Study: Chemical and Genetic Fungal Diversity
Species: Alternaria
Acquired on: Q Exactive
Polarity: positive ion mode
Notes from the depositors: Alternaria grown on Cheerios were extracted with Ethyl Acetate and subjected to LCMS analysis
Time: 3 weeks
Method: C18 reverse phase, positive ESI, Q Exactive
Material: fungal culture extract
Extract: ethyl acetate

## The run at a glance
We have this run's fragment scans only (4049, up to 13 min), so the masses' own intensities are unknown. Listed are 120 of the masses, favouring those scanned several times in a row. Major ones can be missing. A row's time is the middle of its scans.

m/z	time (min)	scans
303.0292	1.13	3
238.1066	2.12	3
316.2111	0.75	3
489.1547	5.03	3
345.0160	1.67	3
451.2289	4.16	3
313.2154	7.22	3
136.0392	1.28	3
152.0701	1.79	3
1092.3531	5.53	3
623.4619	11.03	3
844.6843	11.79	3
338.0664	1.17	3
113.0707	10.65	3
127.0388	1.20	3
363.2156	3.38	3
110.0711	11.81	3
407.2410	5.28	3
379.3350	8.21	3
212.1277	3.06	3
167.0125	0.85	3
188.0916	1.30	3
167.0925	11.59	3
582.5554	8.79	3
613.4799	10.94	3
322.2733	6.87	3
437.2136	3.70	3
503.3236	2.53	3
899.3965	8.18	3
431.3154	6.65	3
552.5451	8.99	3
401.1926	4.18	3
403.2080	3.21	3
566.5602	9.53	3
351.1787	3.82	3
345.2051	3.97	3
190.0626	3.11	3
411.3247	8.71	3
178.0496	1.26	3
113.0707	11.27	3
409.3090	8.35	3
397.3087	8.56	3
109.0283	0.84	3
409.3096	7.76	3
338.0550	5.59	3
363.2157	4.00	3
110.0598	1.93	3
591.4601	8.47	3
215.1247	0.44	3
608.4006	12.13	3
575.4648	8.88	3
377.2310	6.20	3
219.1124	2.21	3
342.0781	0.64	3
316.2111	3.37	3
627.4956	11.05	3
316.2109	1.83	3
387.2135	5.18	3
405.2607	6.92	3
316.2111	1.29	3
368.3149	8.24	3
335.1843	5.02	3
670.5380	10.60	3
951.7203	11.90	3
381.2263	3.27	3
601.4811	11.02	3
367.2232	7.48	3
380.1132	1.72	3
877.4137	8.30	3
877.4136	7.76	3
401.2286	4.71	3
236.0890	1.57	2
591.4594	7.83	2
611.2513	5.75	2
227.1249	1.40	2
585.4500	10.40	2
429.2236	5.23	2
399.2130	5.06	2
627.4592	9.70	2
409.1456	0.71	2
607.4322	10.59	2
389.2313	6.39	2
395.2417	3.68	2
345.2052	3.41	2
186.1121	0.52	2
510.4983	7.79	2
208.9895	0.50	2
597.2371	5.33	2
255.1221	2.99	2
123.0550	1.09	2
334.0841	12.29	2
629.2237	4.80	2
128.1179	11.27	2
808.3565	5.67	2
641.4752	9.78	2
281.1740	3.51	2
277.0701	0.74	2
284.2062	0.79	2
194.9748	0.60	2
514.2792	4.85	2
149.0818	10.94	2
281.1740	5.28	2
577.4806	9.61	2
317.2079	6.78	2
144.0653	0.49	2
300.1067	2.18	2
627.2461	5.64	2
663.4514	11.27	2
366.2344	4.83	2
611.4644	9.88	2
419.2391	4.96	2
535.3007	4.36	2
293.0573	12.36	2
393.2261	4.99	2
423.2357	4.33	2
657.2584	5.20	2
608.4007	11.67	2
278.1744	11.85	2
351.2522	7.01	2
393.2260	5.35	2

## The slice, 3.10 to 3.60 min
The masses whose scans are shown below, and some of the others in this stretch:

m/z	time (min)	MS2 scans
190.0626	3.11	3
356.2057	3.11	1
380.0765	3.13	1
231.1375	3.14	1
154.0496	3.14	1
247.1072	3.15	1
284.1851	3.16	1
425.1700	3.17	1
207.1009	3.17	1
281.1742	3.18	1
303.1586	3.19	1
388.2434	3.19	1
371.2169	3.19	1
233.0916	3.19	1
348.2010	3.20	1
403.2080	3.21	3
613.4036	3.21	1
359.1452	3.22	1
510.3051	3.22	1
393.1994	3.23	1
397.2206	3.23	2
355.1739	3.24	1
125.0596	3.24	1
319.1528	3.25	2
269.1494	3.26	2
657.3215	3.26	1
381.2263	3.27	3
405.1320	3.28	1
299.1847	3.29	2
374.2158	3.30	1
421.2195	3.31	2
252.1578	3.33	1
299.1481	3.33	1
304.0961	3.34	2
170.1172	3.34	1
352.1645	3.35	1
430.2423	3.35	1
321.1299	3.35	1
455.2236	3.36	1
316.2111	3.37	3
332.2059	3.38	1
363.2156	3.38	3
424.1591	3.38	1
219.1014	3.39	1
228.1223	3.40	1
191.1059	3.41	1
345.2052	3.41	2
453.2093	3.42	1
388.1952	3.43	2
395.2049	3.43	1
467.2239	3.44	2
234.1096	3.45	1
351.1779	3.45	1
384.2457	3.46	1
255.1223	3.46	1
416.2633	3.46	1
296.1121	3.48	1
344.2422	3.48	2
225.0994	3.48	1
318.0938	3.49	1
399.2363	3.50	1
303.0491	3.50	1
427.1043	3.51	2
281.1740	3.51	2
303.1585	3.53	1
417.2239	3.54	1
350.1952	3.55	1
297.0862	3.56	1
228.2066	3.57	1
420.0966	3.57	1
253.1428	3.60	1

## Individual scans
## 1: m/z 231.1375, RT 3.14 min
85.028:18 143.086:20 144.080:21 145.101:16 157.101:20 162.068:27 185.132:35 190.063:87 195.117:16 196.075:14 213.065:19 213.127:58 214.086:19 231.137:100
Composition C15H19O2+; not identified further.
Peak formulas, by exact mass: 231.137 C15H19O2+ precursor; 213.127 C15H17O+ loss of H2O; 195.117 C15H15+ loss of 2 H2O; 185.132 C14H17+ loss of CH2O2; 162.068 C10H10O2+•; 157.101 C12H13+ loss of C3H6O2; 145.101 C11H13+ loss of C4H6O2; 143.086 C11H11+ loss of C4H8O2; 85.028 C4H5O2+

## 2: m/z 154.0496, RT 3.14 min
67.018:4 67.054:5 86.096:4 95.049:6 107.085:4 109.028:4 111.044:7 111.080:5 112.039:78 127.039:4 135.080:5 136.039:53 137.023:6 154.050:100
Composition C7H8NO3+; not identified further.
Peak formulas, by exact mass: 154.050 C7H8NO3+ precursor; 137.023 C7H5O3+ loss of NH3; 136.039 C7H6NO2+ loss of H2O; 127.039 C6H7O3+ loss of HCN; 112.039 C5H6NO2+ loss of C2H2O; 111.044 C6H7O2+ loss of HNCO; 109.028 C6H5O2+ loss of CH3NO; 95.049 C6H7O+ loss of CHNO2; 67.054 C5H7+ loss of C2HNO3; 67.018 C4H3O+ loss of C3H5NO2

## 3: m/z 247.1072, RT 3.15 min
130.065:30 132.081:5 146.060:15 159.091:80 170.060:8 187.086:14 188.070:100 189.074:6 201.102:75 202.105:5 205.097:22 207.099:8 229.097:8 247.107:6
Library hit: N-Acetyltryptophan; C13H14N2O3; [M+H]+; CC(O)=NC(Cc1c[nH]c2ccccc12)C(=O)O. Belongs to Organic acids and derivatives > Carboxylic acids and derivatives.
Peak formulas, by exact mass: 247.107 C13H15N2O3+ precursor; 229.097 C13H13N2O2+ loss of H2O; 205.097 C11H13N2O2+ loss of C2H2O; 201.102 C12H13N2O+ loss of CH2O2; 188.070 C11H10NO2+ loss of C2H5NO; 187.086 C11H11N2O+ loss of C2H4O2; 170.060 C11H8NO+ loss of C2H7NO2; 159.091 C10H11N2+ tryptophan immonium; 146.060 C9H8NO+; 132.081 C9H10N+; 130.065 C9H8N+ indolylmethyl (quinolinium)

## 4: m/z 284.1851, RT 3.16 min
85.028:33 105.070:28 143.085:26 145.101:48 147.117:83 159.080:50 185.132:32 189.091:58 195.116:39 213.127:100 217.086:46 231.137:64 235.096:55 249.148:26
Ion C15H26NO4+, likely [M+NH4]+ of C15H22O4; structure open.
Peak formulas, by exact mass: 249.148 C15H21O3+ loss of H2O + NH3; 231.137 C15H19O2+ loss of 2 H2O + NH3; 213.127 C15H17O+; 195.116 C15H15+; 189.091 C12H13O2+; 185.132 C14H17+; 147.117 C11H15+; 145.101 C11H13+; 143.085 C11H11+; 105.070 C8H9+; 85.028 C4H5O2+

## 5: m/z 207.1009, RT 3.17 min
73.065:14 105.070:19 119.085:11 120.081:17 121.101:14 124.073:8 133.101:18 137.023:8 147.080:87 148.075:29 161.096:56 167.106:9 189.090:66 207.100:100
Precursor ion composition C12H15O3+; no structure assigned.
Peak formulas, by exact mass: 207.100 C12H15O3+ precursor; 189.090 C12H13O2+ loss of H2O; 161.096 C11H13O+ loss of CH2O2; 147.080 C10H11O+ loss of C2H4O2; 137.023 C7H5O3+ loss of C5H10; 133.101 C10H13+ loss of C2H2O3; 119.085 C9H11+ loss of C3H4O3; 105.070 C8H9+; 73.065 C4H9O+

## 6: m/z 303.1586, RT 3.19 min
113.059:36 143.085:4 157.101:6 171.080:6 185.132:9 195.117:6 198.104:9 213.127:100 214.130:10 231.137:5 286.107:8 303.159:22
Composition C18H23O4+; not identified further.
Peak formulas, by exact mass: 303.159 C18H23O4+ precursor; 231.137 C15H19O2+ loss of C3H4O2; 213.127 C15H17O+ loss of C3H6O3; 195.117 C15H15+; 185.132 C14H17+; 171.080 C12H11O+; 157.101 C12H13+; 143.085 C11H11+; 113.059 C6H9O2+

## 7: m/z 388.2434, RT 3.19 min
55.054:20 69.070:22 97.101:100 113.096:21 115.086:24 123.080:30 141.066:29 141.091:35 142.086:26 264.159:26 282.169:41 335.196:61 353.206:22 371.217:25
Ion C18H34N3O6+, likely [M+NH4]+ of C18H30N2O6; structure open.
Peak formulas, by exact mass: 371.217 C18H31N2O6+ loss of NH3; 353.206 C18H29N2O5+ loss of H2O + NH3; 335.196 C18H27N2O4+ loss of 2 H2O + NH3; 282.169 C15H24NO4+; 264.159 C15H22NO3+; 142.086 C7H12NO2+; 141.091 C8H13O2+; 141.066 C6H9N2O2+; 123.080 C8H11O+; 115.086 C5H11N2O+; 113.096 C7H13O+; 97.101 C7H13+; 69.070 C5H9+; 55.054 C4H7+

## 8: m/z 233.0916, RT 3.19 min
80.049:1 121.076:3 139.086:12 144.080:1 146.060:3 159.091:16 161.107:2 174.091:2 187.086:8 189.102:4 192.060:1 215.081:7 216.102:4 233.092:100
Ion C12H13N2O3+, likely [M+H]+ of C12H12N2O3; structure open.
Peak formulas, by exact mass: 233.092 C12H13N2O3+ precursor; 215.081 C12H11N2O2+ loss of H2O; 189.102 C11H13N2O+ loss of CO2; 187.086 C11H11N2O+ loss of CH2O2; 174.091 C11H12NO+ loss of CHNO2; 161.107 C10H13N2+ loss of C2O3; 159.091 C10H11N2+ loss of C2H2O3; 146.060 C9H8NO+ loss of C3H5NO2; 144.080 C10H10N+ loss of C2H3NO3; 121.076 C7H9N2+; 80.049 C5H6N+

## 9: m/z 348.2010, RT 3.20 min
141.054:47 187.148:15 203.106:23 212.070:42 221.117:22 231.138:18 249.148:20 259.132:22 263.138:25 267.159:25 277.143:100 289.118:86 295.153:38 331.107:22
Ion C16H30NO7+, likely [M+NH4]+ of C16H26O7; structure open.
Peak formulas, by exact mass: 295.153 C16H23O5+ loss of 2 H2O + NH3; 277.143 C16H21O4+; 267.159 C15H23O4+; 259.132 C16H19O3+; 249.148 C15H21O3+; 231.138 C15H19O2+; 221.117 C13H17O3+; 203.106 C13H15O2+; 187.148 C14H19+; 141.054 C7H9O3+

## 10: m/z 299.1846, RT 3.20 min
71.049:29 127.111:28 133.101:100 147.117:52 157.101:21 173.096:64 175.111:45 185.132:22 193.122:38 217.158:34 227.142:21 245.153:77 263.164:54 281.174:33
Composition C16H27O5+; not identified further.
Peak formulas, by exact mass: 281.174 C16H25O4+ loss of H2O; 263.164 C16H23O3+ loss of 2 H2O; 245.153 C16H21O2+ loss of 3 H2O; 227.142 C16H19O+; 217.158 C15H21O+; 193.122 C12H17O2+; 185.132 C14H17+; 157.101 C12H13+; 147.117 C11H15+; 133.101 C10H13+; 127.111 C8H15O+; 71.049 C4H7O+

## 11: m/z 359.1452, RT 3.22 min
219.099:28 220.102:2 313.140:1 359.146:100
Ion C18H24NaO6+, likely [M+Na]+ of C18H24O6; structure open.
Peak formulas, by exact mass: 359.146 C18H24NaO6+ precursor; 313.140 C17H22NaO4+ loss of CH2O2; 219.099 C11H16NaO3+

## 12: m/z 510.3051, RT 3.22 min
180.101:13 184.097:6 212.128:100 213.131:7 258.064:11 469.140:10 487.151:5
Ion formula probably C27H44NO8+. This ion alone may not settle the call.
Peak formulas, by exact mass: 212.128 C11H18NO3+; 184.097 C9H14NO3+; 180.101 C10H14NO2+

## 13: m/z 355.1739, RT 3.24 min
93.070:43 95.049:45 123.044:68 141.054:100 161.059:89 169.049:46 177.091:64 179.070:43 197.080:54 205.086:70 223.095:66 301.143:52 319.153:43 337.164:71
Ion C18H27O7+, likely [M+H]+ of C18H26O7; structure open.
Peak formulas, by exact mass: 337.164 C18H25O6+ loss of H2O; 319.153 C18H23O5+ loss of 2 H2O; 301.143 C18H21O4+ loss of 3 H2O; 223.095 C12H15O4+; 205.086 C12H13O3+; 197.080 C10H13O4+; 179.070 C10H11O3+; 177.091 C11H13O2+; 169.049 C8H9O4+; 161.059 C10H9O2+; 141.054 C7H9O3+; 123.044 C7H7O2+; 95.049 C6H7O+; 93.070 C7H9+

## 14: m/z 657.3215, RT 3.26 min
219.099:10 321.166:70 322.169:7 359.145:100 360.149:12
Ranked ion formulas (unconfirmed): C34H50NaO11+ 0.24.

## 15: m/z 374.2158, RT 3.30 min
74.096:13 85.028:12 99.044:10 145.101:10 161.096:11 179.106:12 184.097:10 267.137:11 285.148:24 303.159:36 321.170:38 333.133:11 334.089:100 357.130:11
Fragments with one fitting formula: 145.101 C11H13+, 99.044 C5H7O2+, 85.028 C4H5O2+, 74.096 C4H12N+.

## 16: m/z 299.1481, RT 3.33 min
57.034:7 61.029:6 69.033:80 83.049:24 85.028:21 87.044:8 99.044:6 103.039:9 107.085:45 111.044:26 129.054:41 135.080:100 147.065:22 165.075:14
Ion C15H23O6+, likely [M+H]+ of C15H22O6; structure open.
Possible structures for C15H22O6 [M+H]+ (probability): Cc1ccc(C2OCC(O)C(C(O)C(O)CO)O2)cc1C: 0.14; Cc1ccc(C2OC(CO)C(O)C(C(O)CO)O2)cc1C: 0.11; Cc1ccc(C2OCC(O)C(C(O)C(O)CO)O2)c(C)c1: 0.05; none of these: 0.70
Peak formulas, by exact mass: 165.075 C6H13O5+; 147.065 C6H11O4+; 135.080 C9H11O+; 129.054 C6H9O3+; 111.044 C6H7O2+; 107.085 C8H11+; 103.039 C4H7O3+; 99.044 C5H7O2+; 87.044 C4H7O2+; 85.028 C4H5O2+; 83.049 C5H7O+; 69.033 C4H5O+; 61.029 C2H5O2+; 57.034 C3H5O+

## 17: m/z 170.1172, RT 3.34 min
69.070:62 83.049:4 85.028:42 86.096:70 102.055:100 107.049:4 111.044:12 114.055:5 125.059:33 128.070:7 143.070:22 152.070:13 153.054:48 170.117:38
Composition C9H16NO2+; not identified further.
Peak formulas, by exact mass: 170.117 C9H16NO2+ precursor; 128.070 C6H10NO2+ loss of C3H6; 125.059 C7H9O2+ loss of C2H7N; 114.055 C5H8NO2+ loss of C4H8; 111.044 C6H7O2+ loss of C3H9N; 107.049 C7H7O+; 102.055 C4H8NO2+ loss of C5H8; 86.096 C5H12N+ loss of C4H4O2; 85.028 C4H5O2+ loss of C5H11N; 83.049 C5H7O+ loss of C4H9NO; 69.070 C5H9+

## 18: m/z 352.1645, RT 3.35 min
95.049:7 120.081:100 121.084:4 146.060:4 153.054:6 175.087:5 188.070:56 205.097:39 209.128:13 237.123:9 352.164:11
C20H21N3O3, [M+H]+: H-phe-trp-oh or an isomer (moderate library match). NC(Cc1ccccc1)C(=O)NC(Cc1c[nH]c2ccccc12)C(=O)O. Class: Carboxylic acids and derivatives.
Peak formulas, by exact mass: 352.164 C20H22N3O3+ precursor; 205.097 C11H13N2O2+; 188.070 C11H10NO2+; 175.087 C10H11N2O+; 146.060 C9H8NO+; 120.081 C8H10N+

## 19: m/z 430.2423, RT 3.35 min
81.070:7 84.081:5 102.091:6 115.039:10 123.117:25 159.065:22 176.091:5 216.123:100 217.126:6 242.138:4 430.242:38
Composition C21H36NO8+; not identified further. Class: Carboxylic acids and derivatives.
Peak formulas, by exact mass: 430.242 C21H36NO8+ precursor; 242.138 C12H20NO4+; 216.123 C10H18NO4+; 176.091 C7H14NO4+; 159.065 C7H11O4+; 123.117 C9H15+; 115.039 C5H7O3+; 102.091 C5H12NO+; 84.081 C5H10N+; 81.070 C6H9+

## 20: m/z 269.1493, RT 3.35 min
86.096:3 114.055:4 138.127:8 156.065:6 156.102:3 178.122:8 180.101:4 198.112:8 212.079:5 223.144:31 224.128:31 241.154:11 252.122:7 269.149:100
Ion formula probably C13H21N2O4+.
Peak formulas, by exact mass: 269.149 C13H21N2O4+ precursor; 252.122 C13H18NO4+ loss of NH3; 241.154 C12H21N2O3+ loss of CO; 224.128 C12H18NO3+ loss of CH3NO; 223.144 C12H19N2O2+ loss of CH2O2; 212.079 C9H12N2O4+•; 198.112 C10H16NO3+ loss of C3H5NO; 180.101 C10H14NO2+ loss of C3H7NO2; 178.122 C11H16NO+ loss of C2H5NO3; 156.102 C8H14NO2+; 156.065 C7H10NO3+; 138.127 C9H16N+; 114.055 C5H8NO2+; 86.096 C5H12N+

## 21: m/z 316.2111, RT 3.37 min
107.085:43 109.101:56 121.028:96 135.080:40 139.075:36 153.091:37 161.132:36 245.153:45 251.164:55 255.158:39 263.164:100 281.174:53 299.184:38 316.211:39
Composition C16H30NO5+; not identified further.
Peak formulas, by exact mass: 316.211 C16H30NO5+ precursor; 299.184 C16H27O5+ loss of NH3; 281.174 C16H25O4+ loss of H2O + NH3; 263.164 C16H23O3+ loss of 2 H2O + NH3; 255.158 C14H23O4+ loss of C2H7NO; 251.164 C15H23O3+; 245.153 C16H21O2+; 161.132 C12H17+; 153.091 C9H13O2+; 139.075 C8H11O2+; 135.080 C9H11O+; 121.028 C7H5O2+; 109.101 C8H13+; 107.085 C8H11+

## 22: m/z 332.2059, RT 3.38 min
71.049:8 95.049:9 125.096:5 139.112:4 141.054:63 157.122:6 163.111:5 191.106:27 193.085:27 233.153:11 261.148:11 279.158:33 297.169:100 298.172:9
Ion C16H30NO6+, likely [M+NH4]+ of C16H26O6; structure open.
Peak formulas, by exact mass: 297.169 C16H25O5+ loss of H2O + NH3; 279.158 C16H23O4+ loss of 2 H2O + NH3; 261.148 C16H21O3+; 233.153 C15H21O2+; 163.111 C11H15O+; 157.122 C9H17O2+; 141.054 C7H9O3+; 139.112 C9H15O+; 125.096 C8H13O+; 95.049 C6H7O+; 71.049 C4H7O+

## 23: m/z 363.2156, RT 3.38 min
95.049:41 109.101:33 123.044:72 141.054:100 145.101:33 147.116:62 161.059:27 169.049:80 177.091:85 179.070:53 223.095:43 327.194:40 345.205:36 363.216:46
Precursor ion composition C21H31O5+; no structure assigned.
Peak formulas, by exact mass: 363.216 C21H31O5+ precursor; 345.205 C21H29O4+ loss of H2O; 327.194 C21H27O3+ loss of 2 H2O; 223.095 C12H15O4+; 179.070 C10H11O3+; 177.091 C11H13O2+; 169.049 C8H9O4+; 161.059 C10H9O2+; 147.116 C11H15+; 145.101 C11H13+; 141.054 C7H9O3+; 123.044 C7H7O2+; 109.101 C8H13+; 95.049 C6H7O+

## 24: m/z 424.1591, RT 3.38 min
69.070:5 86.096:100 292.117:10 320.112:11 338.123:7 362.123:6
Ion C20H26NO9+, likely [M+H]+ of C20H25NO9; structure open.
Peak formulas, by exact mass: 362.123 C18H20NO7+ loss of C2H6O2; 338.123 C16H20NO7+ loss of C4H6O2; 320.112 C16H18NO6+; 292.117 C15H18NO5+; 86.096 C5H12N+; 69.070 C5H9+

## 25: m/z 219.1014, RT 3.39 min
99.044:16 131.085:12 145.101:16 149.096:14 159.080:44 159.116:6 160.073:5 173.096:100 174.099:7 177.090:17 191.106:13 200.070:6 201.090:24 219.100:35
Composition C13H15O3+; not identified further.
Peak formulas, by exact mass: 219.100 C13H15O3+ precursor; 201.090 C13H13O2+ loss of H2O; 191.106 C12H15O2+ loss of CO; 177.090 C11H13O2+ loss of C2H2O; 173.096 C12H13O+ loss of CH2O2; 159.080 C11H11O+ loss of C2H4O2; 149.096 C10H13O+ loss of C3H2O2; 145.101 C11H13+ loss of C2H2O3; 131.085 C10H11+ loss of C3H4O3; 99.044 C5H7O2+

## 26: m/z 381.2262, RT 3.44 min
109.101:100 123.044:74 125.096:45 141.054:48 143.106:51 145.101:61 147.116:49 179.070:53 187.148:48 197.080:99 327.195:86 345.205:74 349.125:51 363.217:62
Composition C21H33O6+; not identified further.
Peak formulas, by exact mass: 363.217 C21H31O5+ loss of H2O; 345.205 C21H29O4+ loss of 2 H2O; 327.195 C21H27O3+ loss of 3 H2O; 197.080 C10H13O4+; 187.148 C14H19+; 179.070 C10H11O3+; 147.116 C11H15+; 145.101 C11H13+; 143.106 C8H15O2+; 141.054 C7H9O3+; 125.096 C8H13O+; 123.044 C7H7O2+; 109.101 C8H13+

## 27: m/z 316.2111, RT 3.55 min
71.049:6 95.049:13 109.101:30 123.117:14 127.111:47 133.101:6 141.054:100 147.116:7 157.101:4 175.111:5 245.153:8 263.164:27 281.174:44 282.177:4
Ion C16H30NO5+, likely [M+NH4]+ of C16H26O5; structure open.
Peak formulas, by exact mass: 281.174 C16H25O4+ loss of H2O + NH3; 263.164 C16H23O3+ loss of 2 H2O + NH3; 245.153 C16H21O2+; 157.101 C12H13+; 147.116 C11H15+; 141.054 C7H9O3+; 133.101 C10H13+; 127.111 C8H15O+; 123.117 C9H15+; 109.101 C8H13+; 95.049 C6H7O+; 71.049 C4H7O+

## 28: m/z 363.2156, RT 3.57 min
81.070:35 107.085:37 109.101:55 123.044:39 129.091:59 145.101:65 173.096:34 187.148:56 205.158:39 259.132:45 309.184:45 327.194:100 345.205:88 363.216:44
Composition C21H31O5+; not identified further.
Peak formulas, by exact mass: 363.216 C21H31O5+ precursor; 345.205 C21H29O4+ loss of H2O; 327.194 C21H27O3+ loss of 2 H2O; 309.184 C21H25O2+ loss of 3 H2O; 259.132 C16H19O3+; 205.158 C14H21O+; 187.148 C14H19+; 173.096 C12H13O+; 145.101 C11H13+; 129.091 C7H13O2+; 123.044 C7H7O2+; 109.101 C8H13+; 107.085 C8H11+; 81.070 C6H9+

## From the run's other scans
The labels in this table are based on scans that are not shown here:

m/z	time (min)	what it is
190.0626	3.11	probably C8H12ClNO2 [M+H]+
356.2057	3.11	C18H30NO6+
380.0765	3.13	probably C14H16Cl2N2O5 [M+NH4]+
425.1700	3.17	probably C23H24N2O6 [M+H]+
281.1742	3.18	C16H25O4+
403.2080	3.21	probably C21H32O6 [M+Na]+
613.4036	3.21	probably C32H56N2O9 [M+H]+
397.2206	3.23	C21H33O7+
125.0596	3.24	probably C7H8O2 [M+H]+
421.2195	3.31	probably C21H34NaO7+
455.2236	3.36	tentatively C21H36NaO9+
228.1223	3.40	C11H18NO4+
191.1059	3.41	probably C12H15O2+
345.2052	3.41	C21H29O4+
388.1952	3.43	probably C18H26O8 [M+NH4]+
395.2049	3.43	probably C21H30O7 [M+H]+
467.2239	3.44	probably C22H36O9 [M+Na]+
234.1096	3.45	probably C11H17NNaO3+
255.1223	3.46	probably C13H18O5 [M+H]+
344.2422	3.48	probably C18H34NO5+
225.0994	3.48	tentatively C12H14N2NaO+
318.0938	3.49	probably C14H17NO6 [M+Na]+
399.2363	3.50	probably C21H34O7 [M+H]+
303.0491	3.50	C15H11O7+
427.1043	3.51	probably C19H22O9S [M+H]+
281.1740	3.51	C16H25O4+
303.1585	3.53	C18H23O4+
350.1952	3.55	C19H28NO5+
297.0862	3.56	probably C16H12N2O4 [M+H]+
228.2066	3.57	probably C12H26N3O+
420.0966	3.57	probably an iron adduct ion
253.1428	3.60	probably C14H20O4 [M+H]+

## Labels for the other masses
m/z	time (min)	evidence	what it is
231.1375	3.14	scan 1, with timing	probably [M+H-2H2O]+ of the molecule that gives 284.1851 (C15H22O4)
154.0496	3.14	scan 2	C7H8NO3+
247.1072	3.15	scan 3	putatively N-Acetyltryptophan, C13H14N2O3 [M+H]+
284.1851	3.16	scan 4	probably C15H22O4 [M+NH4]+
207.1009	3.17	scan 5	C12H15O3+
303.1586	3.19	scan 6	C18H23O4+
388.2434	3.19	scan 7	probably C18H30N2O6 [M+NH4]+
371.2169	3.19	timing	probably [M+H]+ of the molecule that gives 388.2434 (C18H30N2O6)
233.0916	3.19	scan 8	probably C12H12N2O3 [M+H]+
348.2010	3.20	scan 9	probably C16H26O7 [M+NH4]+
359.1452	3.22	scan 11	probably C18H24O6 [M+Na]+
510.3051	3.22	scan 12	tentatively C27H44NO8+
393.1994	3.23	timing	probably [M+Na]+ of the molecule that gives 388.2434 (C18H30N2O6)
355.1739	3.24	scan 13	probably C18H26O7 [M+H]+
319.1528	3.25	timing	probably [M+H-2H2O]+ of the molecule that gives 355.1739 (C18H26O7)
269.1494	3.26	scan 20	tentatively C13H21N2O4+
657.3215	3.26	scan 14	unassigned
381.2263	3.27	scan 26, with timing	probably [M+H]+ of the molecule that gives 403.2080 (C21H32O6)
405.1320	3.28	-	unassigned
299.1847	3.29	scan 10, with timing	probably [M+H]+ of the molecule that gives 316.2111 (C16H26O5)
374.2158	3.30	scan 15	unassigned
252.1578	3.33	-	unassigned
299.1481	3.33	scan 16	probably C15H22O6 [M+H]+
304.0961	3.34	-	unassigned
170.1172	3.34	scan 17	C9H16NO2+
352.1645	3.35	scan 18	tentatively H-phe-trp-oh or an isomer, C20H21N3O3 [M+H]+
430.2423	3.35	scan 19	C21H36NO8+
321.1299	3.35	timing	probably [M+Na]+ of the molecule that gives 299.1481 (C15H22O6)
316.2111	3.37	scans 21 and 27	probably C16H26O5 [M+NH4]+
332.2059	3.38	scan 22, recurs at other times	probably C16H26O6 [M+NH4]+ (perhaps background, or a peak's tail)
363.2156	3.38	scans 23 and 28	C21H31O5+
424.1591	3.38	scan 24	probably C20H25NO9 [M+H]+
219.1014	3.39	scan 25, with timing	probably [M+H-2H2O]+ of the molecule that gives 255.1223 (C13H18O5)
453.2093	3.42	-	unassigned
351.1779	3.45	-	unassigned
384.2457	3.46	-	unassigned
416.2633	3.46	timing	probably [M+NH4]+ of the molecule that gives 399.2363 (C21H34O7)
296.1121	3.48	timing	probably [M+H]+ of the molecule that gives 318.0938 (C14H17NO6)
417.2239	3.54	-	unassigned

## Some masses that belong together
- At 3.16 min, 2 masses probably come from one molecule, C15H22O4: 284.1851 [M+NH4]+ and 231.1375 [M+H-2H2O]+.
- At 3.19 min, 3 masses probably come from one molecule, C18H30N2O6: 388.2434 [M+NH4]+, 371.2169 [M+H]+ and 393.1994 [M+Na]+.
- At 3.21 min, 2 masses probably come from one molecule, C21H32O6: 403.2080 [M+Na]+ and 381.2263 [M+H]+.
- At 3.24 min, 2 masses probably come from one molecule, C18H26O7: 355.1739 [M+H]+ and 319.1528 [M+H-2H2O]+.
- At 3.33 min, 2 masses probably come from one molecule, C15H22O6: 299.1481 [M+H]+ and 321.1299 [M+Na]+.
- At 3.37 min, 2 masses probably come from one molecule, C16H26O5: 316.2111 [M+NH4]+ and 299.1847 [M+H]+.
- At 3.46 min, 2 masses probably come from one molecule, C13H18O5: 255.1223 [M+H]+ and 219.1014 [M+H-2H2O]+.
- At 3.49 min, 2 masses probably come from one molecule, C14H17NO6: 318.0938 [M+Na]+ and 296.1121 [M+H]+.
- At 3.50 min, 2 masses probably come from one molecule, C21H34O7: 399.2363 [M+H]+ and 416.2633 [M+NH4]+.